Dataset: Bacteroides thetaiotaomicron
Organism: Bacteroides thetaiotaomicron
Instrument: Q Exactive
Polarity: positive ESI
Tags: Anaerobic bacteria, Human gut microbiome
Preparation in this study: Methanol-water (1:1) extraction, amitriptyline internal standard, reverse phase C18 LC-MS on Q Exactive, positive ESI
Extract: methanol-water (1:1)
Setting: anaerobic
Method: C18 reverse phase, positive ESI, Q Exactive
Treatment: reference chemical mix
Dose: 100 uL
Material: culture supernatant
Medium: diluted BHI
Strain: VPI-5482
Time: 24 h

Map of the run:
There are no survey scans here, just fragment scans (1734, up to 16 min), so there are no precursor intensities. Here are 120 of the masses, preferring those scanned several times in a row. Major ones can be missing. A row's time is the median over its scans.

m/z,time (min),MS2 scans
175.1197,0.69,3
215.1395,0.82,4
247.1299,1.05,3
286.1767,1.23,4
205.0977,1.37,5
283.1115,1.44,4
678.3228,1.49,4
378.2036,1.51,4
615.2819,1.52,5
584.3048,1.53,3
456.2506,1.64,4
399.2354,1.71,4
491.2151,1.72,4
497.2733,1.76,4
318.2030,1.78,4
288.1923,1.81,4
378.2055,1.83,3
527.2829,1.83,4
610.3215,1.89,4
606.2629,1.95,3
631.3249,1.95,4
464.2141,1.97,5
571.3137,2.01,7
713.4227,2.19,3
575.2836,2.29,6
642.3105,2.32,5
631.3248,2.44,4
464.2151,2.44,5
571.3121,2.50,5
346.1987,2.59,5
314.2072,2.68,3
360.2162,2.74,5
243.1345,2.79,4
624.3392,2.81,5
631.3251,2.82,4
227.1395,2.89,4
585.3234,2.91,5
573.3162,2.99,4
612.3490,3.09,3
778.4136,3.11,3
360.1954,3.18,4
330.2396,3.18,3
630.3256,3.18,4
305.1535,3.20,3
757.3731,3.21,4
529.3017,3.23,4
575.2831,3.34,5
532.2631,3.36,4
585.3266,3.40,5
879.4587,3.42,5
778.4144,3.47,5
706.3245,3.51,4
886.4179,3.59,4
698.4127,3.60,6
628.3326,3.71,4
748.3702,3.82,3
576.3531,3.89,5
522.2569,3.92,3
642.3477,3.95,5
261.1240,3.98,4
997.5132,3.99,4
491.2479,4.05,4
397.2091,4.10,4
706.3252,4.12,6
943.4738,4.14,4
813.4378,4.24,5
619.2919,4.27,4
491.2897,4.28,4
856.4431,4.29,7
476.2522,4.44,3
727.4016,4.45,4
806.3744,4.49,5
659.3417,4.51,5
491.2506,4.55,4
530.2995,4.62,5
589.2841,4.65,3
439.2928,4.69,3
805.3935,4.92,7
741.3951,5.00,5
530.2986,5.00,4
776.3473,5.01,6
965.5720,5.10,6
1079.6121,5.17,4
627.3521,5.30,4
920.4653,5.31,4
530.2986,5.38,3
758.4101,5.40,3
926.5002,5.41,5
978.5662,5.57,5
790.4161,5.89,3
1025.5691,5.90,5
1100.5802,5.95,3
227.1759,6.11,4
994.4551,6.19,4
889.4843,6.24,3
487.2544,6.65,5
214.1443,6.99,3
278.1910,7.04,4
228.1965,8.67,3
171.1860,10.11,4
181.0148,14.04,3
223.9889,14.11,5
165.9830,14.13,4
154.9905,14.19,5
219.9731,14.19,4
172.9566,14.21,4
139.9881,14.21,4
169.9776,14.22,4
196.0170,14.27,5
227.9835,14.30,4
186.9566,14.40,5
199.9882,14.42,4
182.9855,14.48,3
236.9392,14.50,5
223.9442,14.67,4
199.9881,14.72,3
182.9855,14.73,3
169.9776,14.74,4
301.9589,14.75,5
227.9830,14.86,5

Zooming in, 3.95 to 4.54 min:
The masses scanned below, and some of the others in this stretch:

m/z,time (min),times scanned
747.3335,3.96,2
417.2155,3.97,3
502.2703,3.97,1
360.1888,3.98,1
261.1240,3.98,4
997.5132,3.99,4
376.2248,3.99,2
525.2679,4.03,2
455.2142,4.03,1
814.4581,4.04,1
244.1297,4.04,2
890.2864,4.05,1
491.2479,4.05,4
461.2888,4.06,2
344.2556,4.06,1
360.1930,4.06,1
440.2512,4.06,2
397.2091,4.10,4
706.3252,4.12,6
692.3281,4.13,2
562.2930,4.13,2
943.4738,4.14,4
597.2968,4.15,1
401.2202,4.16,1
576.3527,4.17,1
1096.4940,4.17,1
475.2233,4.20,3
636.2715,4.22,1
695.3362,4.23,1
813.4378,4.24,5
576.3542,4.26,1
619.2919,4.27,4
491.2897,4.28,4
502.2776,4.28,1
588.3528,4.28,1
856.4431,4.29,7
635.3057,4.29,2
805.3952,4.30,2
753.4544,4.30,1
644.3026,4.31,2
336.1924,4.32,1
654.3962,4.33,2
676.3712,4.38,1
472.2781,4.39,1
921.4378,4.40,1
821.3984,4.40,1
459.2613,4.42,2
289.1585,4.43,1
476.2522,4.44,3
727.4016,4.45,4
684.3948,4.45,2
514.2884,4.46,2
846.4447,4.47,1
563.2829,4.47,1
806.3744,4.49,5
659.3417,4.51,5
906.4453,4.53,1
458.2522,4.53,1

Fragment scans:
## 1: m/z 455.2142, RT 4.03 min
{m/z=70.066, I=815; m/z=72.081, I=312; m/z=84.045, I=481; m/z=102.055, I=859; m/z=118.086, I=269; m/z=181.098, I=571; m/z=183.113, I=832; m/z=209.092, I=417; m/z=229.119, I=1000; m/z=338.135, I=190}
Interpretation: Likely formula C20H30N4O8 ([M+H]+, ion C20H31N4O8+). Estimated probability 0.87. Likely class: Polypeptides.
Possible structures for C20H32N4O9 [M+H-H2O]+ (probability):
- CC(C)C(NC(=O)C(CCC(=O)O)NC(=O)C1CCCN1C(=O)C(N)CCC(=O)O)C(=O)O (in silico) 10%
- something else 90%
Peaks:
- 338.135 C15H20N3O6+
- 229.119 C10H17N2O4+
- 209.092 C10H13N2O3+
- 183.113 C9H15N2O2+
- 181.098 C9H13N2O2+
- 118.086 C5H12NO2+
- 102.055 C4H8NO2+
- 84.045 C4H6NO+
- 72.081 C4H10N+
- 70.066 C4H8N+

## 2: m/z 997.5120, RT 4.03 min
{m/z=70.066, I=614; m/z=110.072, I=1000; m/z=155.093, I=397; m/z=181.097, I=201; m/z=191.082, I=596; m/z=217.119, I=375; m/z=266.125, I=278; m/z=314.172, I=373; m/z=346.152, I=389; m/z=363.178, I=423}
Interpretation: Tentative composition C46H69N12O13+. Estimated probability 0.76.
Peaks:
- 266.125 C11H16N5O3+
- 217.119 C9H17N2O4+
- 191.082 C10H11N2O2+
- 181.097 C9H13N2O2+
- 155.093 C6H11N4O+
- 110.072 C5H8N3+
- 70.066 C4H8N+

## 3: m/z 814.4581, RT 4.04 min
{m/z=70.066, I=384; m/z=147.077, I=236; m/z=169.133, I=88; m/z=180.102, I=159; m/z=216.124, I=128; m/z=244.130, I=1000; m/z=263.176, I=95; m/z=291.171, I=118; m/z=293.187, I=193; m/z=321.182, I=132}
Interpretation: By mass alone: 147.077 C5H11N2O3+, 70.066 C4H8N+. Possible markers: 70.066 (proline immonium).

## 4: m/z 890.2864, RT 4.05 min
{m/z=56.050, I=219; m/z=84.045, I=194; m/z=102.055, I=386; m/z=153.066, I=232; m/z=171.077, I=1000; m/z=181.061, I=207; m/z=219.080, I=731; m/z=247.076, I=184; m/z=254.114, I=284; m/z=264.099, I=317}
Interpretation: By mass alone: 171.077 C7H11N2O3+, 153.066 C7H9N2O2+, 102.055 C4H8NO2+, 84.045 C4H6NO+, 56.050 C3H6N+. Possible markers: 84.045 (glutamate or glutamine fragment).

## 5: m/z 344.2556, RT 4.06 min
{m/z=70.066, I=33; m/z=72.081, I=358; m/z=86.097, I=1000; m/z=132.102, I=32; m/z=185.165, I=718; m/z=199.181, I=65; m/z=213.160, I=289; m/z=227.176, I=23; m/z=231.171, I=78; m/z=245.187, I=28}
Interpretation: Likely formula C17H33N3O4 ([M+H]+, ion C17H34N3O4+). Estimated probability 0.99. Likely class: Polypeptides.
Possible structures for C17H33N3O4 [M+H]+ (probability):
- Val-Ile-Ile, CCC(C)C(NC(=O)C(NC(=O)C(N)C(C)C)C(C)CC)C(=O)O 6%
- Val-Ile-Leu, CCC(C)C(NC(=O)C(N)C(C)C)C(=O)NC(CC(C)C)C(=O)O 4%
- Val-Leu-Ile, CCC(C)C(NC(=O)C(CC(C)C)NC(=O)C(N)C(C)C)C(=O)O 3%
- something else 87%
Peaks:
- 231.171 C11H23N2O3+
- 213.160 C11H21N2O2+
- 199.181 C11H23N2O+
- 185.165 C10H21N2O+
- 86.097 C5H12N+
- 72.081 C4H10N+

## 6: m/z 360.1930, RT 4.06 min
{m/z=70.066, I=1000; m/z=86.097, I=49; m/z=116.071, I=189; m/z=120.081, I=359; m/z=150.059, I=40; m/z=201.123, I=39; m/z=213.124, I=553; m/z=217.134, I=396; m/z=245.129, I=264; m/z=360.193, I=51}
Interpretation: Likely Phe-Pro-Pro, NC(Cc1ccccc1)C(=O)N1CCCC1C(=O)N1CCCC1C(=O)O or a close isomer (C19H25N3O4, [M+H]+). Estimated probability 0.74. Likely class: Polypeptides.
Peaks:
- 360.193 precursor
- 245.129 C14H17N2O2+
- 217.134 C13H17N2O+
- 213.124 C10H17N2O3+
- 120.081 C8H10N+
- 116.071 C5H10NO2+
- 86.097 C5H12N+
- 70.066 C4H8N+

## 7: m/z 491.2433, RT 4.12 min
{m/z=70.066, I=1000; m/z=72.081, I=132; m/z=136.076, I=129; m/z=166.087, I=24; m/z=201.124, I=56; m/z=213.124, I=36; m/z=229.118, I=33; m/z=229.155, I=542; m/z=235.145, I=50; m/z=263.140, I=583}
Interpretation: By mass alone: 136.076 C8H10NO+, 72.081 C4H10N+, 70.066 C4H8N+. Possible markers: 70.066 (proline immonium). Formula candidates: C22H39N2O8S+ 0.23.

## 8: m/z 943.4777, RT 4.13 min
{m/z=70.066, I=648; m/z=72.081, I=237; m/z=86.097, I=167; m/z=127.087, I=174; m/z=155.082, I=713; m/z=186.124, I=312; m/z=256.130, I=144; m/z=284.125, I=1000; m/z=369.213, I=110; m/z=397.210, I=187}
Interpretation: Tentative composition C40H67N10O16+. Estimated probability 0.74.
Peaks:
- 284.125 C12H18N3O5+
- 256.130 C11H18N3O4+
- 186.124 C8H16N3O2+
- 155.082 C7H11N2O2+
- 127.087 C6H11N2O+
- 86.097 C5H12N+
- 72.081 C4H10N+
- 70.066 C4H8N+

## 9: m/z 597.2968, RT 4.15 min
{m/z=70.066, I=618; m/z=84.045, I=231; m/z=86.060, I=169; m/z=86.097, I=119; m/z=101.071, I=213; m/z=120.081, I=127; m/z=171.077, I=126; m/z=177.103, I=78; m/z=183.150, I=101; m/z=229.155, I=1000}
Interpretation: By mass alone: 171.077 C7H11N2O3+, 120.081 C8H10N+, 101.071 C4H9N2O+, 86.097 C5H12N+, 86.060 C4H8NO+, 84.045 C4H6NO+, 70.066 C4H8N+. Possible markers: 84.045 (glutamate or glutamine fragment), 70.066 (proline immonium). Formula candidates: C36H41N2O6+ 0.23.

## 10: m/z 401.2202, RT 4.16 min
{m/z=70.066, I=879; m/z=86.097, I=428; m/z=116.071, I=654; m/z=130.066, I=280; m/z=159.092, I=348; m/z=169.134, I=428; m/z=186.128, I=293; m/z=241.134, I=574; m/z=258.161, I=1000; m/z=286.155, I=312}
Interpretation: Likely CC(C)C(NC(=O)C(N)Cc1c[nH]c2ccccc12)C(=O)N1CCCC1C(=O)O or a close isomer (C21H28N4O4, [M+H]+). Estimated probability 0.76. Likely class: Carboxylic acids and derivatives.
Peaks:
- 286.155 C16H20N3O2+
- 258.161 C15H20N3O+
- 241.134 C15H17N2O+
- 186.128 C13H16N+
- 169.134 C9H17N2O+
- 159.092 C10H11N2+
- 130.066 C9H8N+
- 116.071 C5H10NO2+
- 86.097 C5H12N+
- 70.066 C4H8N+

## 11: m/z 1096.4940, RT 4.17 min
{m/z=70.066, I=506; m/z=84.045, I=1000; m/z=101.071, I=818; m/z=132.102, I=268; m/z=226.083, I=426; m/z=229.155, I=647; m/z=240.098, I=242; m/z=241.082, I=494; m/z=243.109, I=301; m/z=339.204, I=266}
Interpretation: By mass alone: 132.102 C6H14NO2+, 101.071 C4H9N2O+, 84.045 C4H6NO+, 70.066 C4H8N+. Possible markers: 84.045 (glutamate or glutamine fragment), 70.066 (proline immonium).

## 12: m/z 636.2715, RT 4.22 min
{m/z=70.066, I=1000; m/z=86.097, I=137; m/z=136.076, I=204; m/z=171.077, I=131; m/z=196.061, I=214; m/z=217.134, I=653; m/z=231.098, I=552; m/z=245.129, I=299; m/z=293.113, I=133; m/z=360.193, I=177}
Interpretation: Likely formula C29H41N5O9S ([M+H]+, ion C29H42N5O9S+). This scan alone may not settle the call. Estimated probability 0.81.
Possible structures for C29H41N5O9S [M+H]+ (probability):
- CS(=O)CCC(NC(=O)C(N)CCC(=O)O)C(=O)N1CCCC1C(=O)NC(Cc1ccccc1)C(=O)N1CCCC1C(=O)O (in silico) 12%
- something else 88%
Peaks:
- 293.113 C14H17N2O5+
- 245.129 C14H17N2O2+
- 231.098 C9H15N2O5+
- 217.134 C13H17N2O+
- 196.061 C9H10NO4+
- 171.077 C7H11N2O3+
- 136.076 C8H10NO+
- 86.097 C5H12N+
- 70.066 C4H8N+

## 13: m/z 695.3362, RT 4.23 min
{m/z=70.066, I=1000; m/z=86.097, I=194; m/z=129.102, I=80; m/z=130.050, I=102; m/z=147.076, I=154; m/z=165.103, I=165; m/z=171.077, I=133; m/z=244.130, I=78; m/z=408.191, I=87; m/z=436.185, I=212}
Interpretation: Tentative composition C30H47N8O11+. Estimated probability 0.72.
Peaks:
- 436.185 C19H26N5O7+
- 244.130 C10H18N3O4+
- 171.077 C7H11N2O3+
- 165.103 C9H13N2O+
- 147.076 C5H11N2O3+
- 130.050 C5H8NO3+
- 129.102 C6H13N2O+
- 86.097 C5H12N+
- 70.066 C4H8N+

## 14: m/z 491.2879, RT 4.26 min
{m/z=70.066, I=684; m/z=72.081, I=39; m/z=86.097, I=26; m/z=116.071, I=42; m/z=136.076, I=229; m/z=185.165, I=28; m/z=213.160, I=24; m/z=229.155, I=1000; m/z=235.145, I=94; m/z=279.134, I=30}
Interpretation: Tentative composition C25H39N4O6+. Estimated probability 0.89.
Peaks:
- 235.145 C13H19N2O2+
- 229.155 C11H21N2O3+
- 136.076 C8H10NO+
- 116.071 C5H10NO2+
- 70.066 C4H8N+

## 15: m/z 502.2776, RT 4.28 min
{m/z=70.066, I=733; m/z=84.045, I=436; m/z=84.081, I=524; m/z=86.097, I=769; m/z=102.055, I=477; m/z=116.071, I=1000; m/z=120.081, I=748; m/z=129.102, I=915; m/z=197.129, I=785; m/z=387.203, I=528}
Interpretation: By mass alone: 129.102 C6H13N2O+, 120.081 C8H10N+, 116.071 C5H10NO2+, 102.055 C4H8NO2+, 86.097 C5H12N+, 84.081 C5H10N+, 84.045 C4H6NO+, 70.066 C4H8N+. Possible markers: 120.081 (phenylalanine immonium), 86.097 (leucine or isoleucine immonium), 84.081 (lysine or pipecolate immonium). Formula candidates: C23H40N3O9+ 0.39.

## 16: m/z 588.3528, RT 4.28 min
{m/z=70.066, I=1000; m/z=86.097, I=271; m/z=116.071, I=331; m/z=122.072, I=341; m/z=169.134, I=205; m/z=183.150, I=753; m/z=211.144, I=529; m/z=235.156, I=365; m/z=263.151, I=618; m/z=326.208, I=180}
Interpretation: Tentative composition C29H46N7O6+. Estimated probability 0.72.
Peaks:
- 263.151 C13H19N4O2+
- 235.156 C12H19N4O+
- 211.144 C11H19N2O2+
- 183.150 C10H19N2O+
- 169.134 C9H17N2O+
- 122.072 C6H8N3+
- 116.071 C5H10NO2+
- 86.097 C5H12N+
- 70.066 C4H8N+

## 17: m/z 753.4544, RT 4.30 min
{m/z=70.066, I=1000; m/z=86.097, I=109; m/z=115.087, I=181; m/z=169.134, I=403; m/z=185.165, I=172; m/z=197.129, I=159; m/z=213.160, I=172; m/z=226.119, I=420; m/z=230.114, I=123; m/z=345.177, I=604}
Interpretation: By mass alone: 169.134 C9H17N2O+, 115.087 C5H11N2O+, 86.097 C5H12N+, 70.066 C4H8N+. Possible markers: 70.066 (proline immonium).

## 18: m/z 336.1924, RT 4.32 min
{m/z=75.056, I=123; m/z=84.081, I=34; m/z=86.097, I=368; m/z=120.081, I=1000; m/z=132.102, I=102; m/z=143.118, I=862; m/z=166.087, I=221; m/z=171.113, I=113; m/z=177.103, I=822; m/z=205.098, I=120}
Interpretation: Tentatively Gly-Leu-Phe, CC(C)CC(NC(=O)CN)C(=O)NC(Cc1ccccc1)C(=O)O or a related isomer (C17H25N3O4, [M+H]+). Estimated probability 0.52.
Possible structures for C17H25N3O4 [M+H]+ (probability):
- Gly-Leu-Phe, CC(C)CC(NC(=O)CN)C(=O)NC(Cc1ccccc1)C(=O)O 29%
- Gly-Phe-Leu, CC(C)CC(NC(=O)C(Cc1ccccc1)NC(=O)CN)C(=O)O 5%
- Gly-Phe-Ile, CCC(C)C(NC(=O)C(Cc1ccccc1)NC(=O)CN)C(=O)O 5%
- Gly-Ile-Phe, CCC(C)C(NC(=O)CN)C(=O)NC(Cc1ccccc1)C(=O)O 5%
- something else 56%
Peaks:
- 205.098 C11H13N2O2+
- 177.103 C10H13N2O+
- 171.113 C8H15N2O2+
- 166.087 C9H12NO2+
- 143.118 C7H15N2O+
- 132.102 C6H14NO2+
- 120.081 C8H10N+
- 86.097 C5H12N+
- 75.056 C2H7N2O+

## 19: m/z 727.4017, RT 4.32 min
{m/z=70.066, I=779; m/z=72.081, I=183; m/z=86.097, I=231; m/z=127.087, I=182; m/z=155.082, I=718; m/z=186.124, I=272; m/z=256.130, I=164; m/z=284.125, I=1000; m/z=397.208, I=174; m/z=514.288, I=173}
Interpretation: Tentative composition C32H55N8O11+. Estimated probability 0.64.
Peaks:
- 514.288 C23H40N5O8+
- 284.125 C12H18N3O5+
- 186.124 C8H16N3O2+
- 155.082 C7H11N2O2+
- 127.087 C6H11N2O+
- 86.097 C5H12N+
- 72.081 C4H10N+
- 70.066 C4H8N+

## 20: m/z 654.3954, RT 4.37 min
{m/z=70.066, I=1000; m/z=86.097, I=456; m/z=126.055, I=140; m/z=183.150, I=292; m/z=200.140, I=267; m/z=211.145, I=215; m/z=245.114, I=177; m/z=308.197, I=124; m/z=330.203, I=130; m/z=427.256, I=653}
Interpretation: Tentative composition C34H52N7O6+. Estimated probability 0.56.
Peaks:
- 427.256 C20H35N4O6+
- 308.197 C16H26N3O3+
- 245.114 C10H17N2O5+
- 211.145 C11H19N2O2+
- 200.140 C9H18N3O2+
- 183.150 C10H19N2O+
- 126.055 C6H8NO2+
- 86.097 C5H12N+
- 70.066 C4H8N+

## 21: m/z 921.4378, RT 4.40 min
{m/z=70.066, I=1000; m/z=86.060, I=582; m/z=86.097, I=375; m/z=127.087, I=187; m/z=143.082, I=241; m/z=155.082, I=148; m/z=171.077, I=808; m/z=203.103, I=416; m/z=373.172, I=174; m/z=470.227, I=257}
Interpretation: By mass alone: 171.077 C7H11N2O3+, 155.082 C7H11N2O2+, 143.082 C6H11N2O2+, 127.087 C6H11N2O+, 86.097 C5H12N+, 86.060 C4H8NO+, 70.066 C4H8N+. Possible markers: 86.097 (leucine or isoleucine immonium), 70.066 (proline immonium).

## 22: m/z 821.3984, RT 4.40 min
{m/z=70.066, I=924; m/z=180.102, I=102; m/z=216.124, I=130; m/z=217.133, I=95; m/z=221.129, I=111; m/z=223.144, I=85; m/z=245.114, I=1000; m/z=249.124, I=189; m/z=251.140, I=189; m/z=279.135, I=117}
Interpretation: Tentative composition C38H57N6O14+. Estimated probability 0.72.
Peaks:
- 251.140 C13H19N2O3+
- 249.124 C13H17N2O3+
- 245.114 C10H17N2O5+
- 223.144 C12H19N2O2+
- 221.129 C12H17N2O2+
- 217.133 C13H17N2O+
- 180.102 C10H14NO2+
- 70.066 C4H8N+

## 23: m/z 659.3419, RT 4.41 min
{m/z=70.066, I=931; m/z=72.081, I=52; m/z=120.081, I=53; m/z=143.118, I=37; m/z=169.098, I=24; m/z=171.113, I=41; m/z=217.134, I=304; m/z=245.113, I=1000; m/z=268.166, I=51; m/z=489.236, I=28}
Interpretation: Likely CC(NC(=O)C(N)C(C)C)C(=O)N1CCCC1C(=O)NC(Cc1ccccc1)C(=O)N1CCCC1C(=O)NC(CCC(=O)O)C(=O)O or a close isomer (C32H46N6O9, [M+H]+). Estimated probability 0.74. Likely class: Carboxylic acids and derivatives.
Peaks:
- 268.166 C13H22N3O3+
- 245.113 C10H17N2O5+
- 217.134 C13H17N2O+
- 171.113 C8H15N2O2+
- 120.081 C8H10N+
- 72.081 C4H10N+
- 70.066 C4H8N+

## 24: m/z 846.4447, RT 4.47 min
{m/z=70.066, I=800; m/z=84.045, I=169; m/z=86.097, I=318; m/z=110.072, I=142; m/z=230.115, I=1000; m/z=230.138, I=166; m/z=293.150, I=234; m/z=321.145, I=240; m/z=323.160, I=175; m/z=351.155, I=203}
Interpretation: By mass alone: 110.072 C5H8N3+, 86.097 C5H12N+, 84.045 C4H6NO+, 70.066 C4H8N+. Possible markers: 86.097 (leucine or isoleucine immonium), 84.045 (glutamate or glutamine fragment), 70.066 (proline immonium).

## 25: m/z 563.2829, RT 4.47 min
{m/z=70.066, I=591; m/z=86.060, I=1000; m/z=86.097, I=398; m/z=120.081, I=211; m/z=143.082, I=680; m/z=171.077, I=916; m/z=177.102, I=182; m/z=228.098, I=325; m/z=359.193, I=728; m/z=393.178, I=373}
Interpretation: Likely formula C26H38N6O8 ([M+H]+, ion C26H39N6O8+). This scan alone may not settle the call. Estimated probability 0.84.
Peaks:
- 393.178 C18H25N4O6+
- 359.193 C15H27N4O6+
- 228.098 C9H14N3O4+
- 177.102 C10H13N2O+
- 171.077 C7H11N2O3+
- 143.082 C6H11N2O2+
- 120.081 C8H10N+
- 86.097 C5H12N+
- 86.060 C4H8NO+
- 70.066 C4H8N+

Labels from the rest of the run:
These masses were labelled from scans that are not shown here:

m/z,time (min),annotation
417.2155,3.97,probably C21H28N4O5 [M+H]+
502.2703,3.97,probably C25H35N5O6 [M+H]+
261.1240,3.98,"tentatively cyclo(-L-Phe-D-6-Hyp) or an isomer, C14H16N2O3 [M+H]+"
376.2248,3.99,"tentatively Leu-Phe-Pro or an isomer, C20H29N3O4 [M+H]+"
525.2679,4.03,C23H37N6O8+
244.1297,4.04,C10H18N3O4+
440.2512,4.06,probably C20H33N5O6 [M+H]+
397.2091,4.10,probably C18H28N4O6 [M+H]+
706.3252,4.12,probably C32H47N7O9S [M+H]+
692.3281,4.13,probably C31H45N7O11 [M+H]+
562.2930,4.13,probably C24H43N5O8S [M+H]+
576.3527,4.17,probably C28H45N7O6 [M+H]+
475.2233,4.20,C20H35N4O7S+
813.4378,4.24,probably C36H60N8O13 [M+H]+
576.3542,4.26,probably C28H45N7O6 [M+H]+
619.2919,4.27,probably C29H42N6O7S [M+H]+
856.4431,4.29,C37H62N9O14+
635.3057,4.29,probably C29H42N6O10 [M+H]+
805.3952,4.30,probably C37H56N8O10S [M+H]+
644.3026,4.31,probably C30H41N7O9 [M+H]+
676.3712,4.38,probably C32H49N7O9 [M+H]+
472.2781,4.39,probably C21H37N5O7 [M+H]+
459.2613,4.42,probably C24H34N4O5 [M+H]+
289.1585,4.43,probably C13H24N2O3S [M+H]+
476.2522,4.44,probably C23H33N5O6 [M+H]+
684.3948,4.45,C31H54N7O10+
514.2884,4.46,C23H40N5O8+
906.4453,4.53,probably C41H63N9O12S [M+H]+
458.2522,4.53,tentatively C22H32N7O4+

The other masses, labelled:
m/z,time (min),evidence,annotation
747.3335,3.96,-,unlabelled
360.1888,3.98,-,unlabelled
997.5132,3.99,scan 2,tentatively C46H69N12O13+
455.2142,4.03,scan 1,probably C20H30N4O8 [M+H]+
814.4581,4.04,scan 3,unlabelled
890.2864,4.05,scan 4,unlabelled
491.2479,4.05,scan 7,unlabelled
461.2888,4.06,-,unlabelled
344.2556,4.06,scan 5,probably C17H33N3O4 [M+H]+
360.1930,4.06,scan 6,"likely Phe-Pro-Pro or an isomer, C19H25N3O4 [M+H]+"
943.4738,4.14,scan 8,tentatively C40H67N10O16+
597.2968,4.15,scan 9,unlabelled
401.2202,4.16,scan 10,"likely CC(C)C(NC(=O)C(N)Cc1c[nH]c2ccccc12)C(=O)N1CCCC1C(=O)O or an isomer, C21H28N4O4 [M+H]+"
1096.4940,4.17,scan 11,unlabelled
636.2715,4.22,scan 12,probably C29H41N5O9S [M+H]+
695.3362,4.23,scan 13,tentatively C30H47N8O11+
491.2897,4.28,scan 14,tentatively C25H39N4O6+
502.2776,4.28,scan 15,unlabelled
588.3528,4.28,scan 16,tentatively C29H46N7O6+
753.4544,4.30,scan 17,unlabelled
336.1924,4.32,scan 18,"tentatively Gly-Leu-Phe or an isomer, C17H25N3O4 [M+H]+"
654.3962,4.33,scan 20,tentatively C34H52N7O6+
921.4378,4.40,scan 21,unlabelled
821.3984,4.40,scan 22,tentatively C38H57N6O14+
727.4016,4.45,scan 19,tentatively C32H55N8O11+
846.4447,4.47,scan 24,unlabelled
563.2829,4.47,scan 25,probably C26H38N6O8 [M+H]+
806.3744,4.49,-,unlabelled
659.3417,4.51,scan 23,"likely CC(NC(=O)C(N)C(C)C)C(=O)N1CCCC1C(=O)NC(Cc1ccccc1)C(=O)N1CCCC1C(=O)NC(CCC(=O)O)C(=O)O or an isomer, C32H46N6O9 [M+H]+"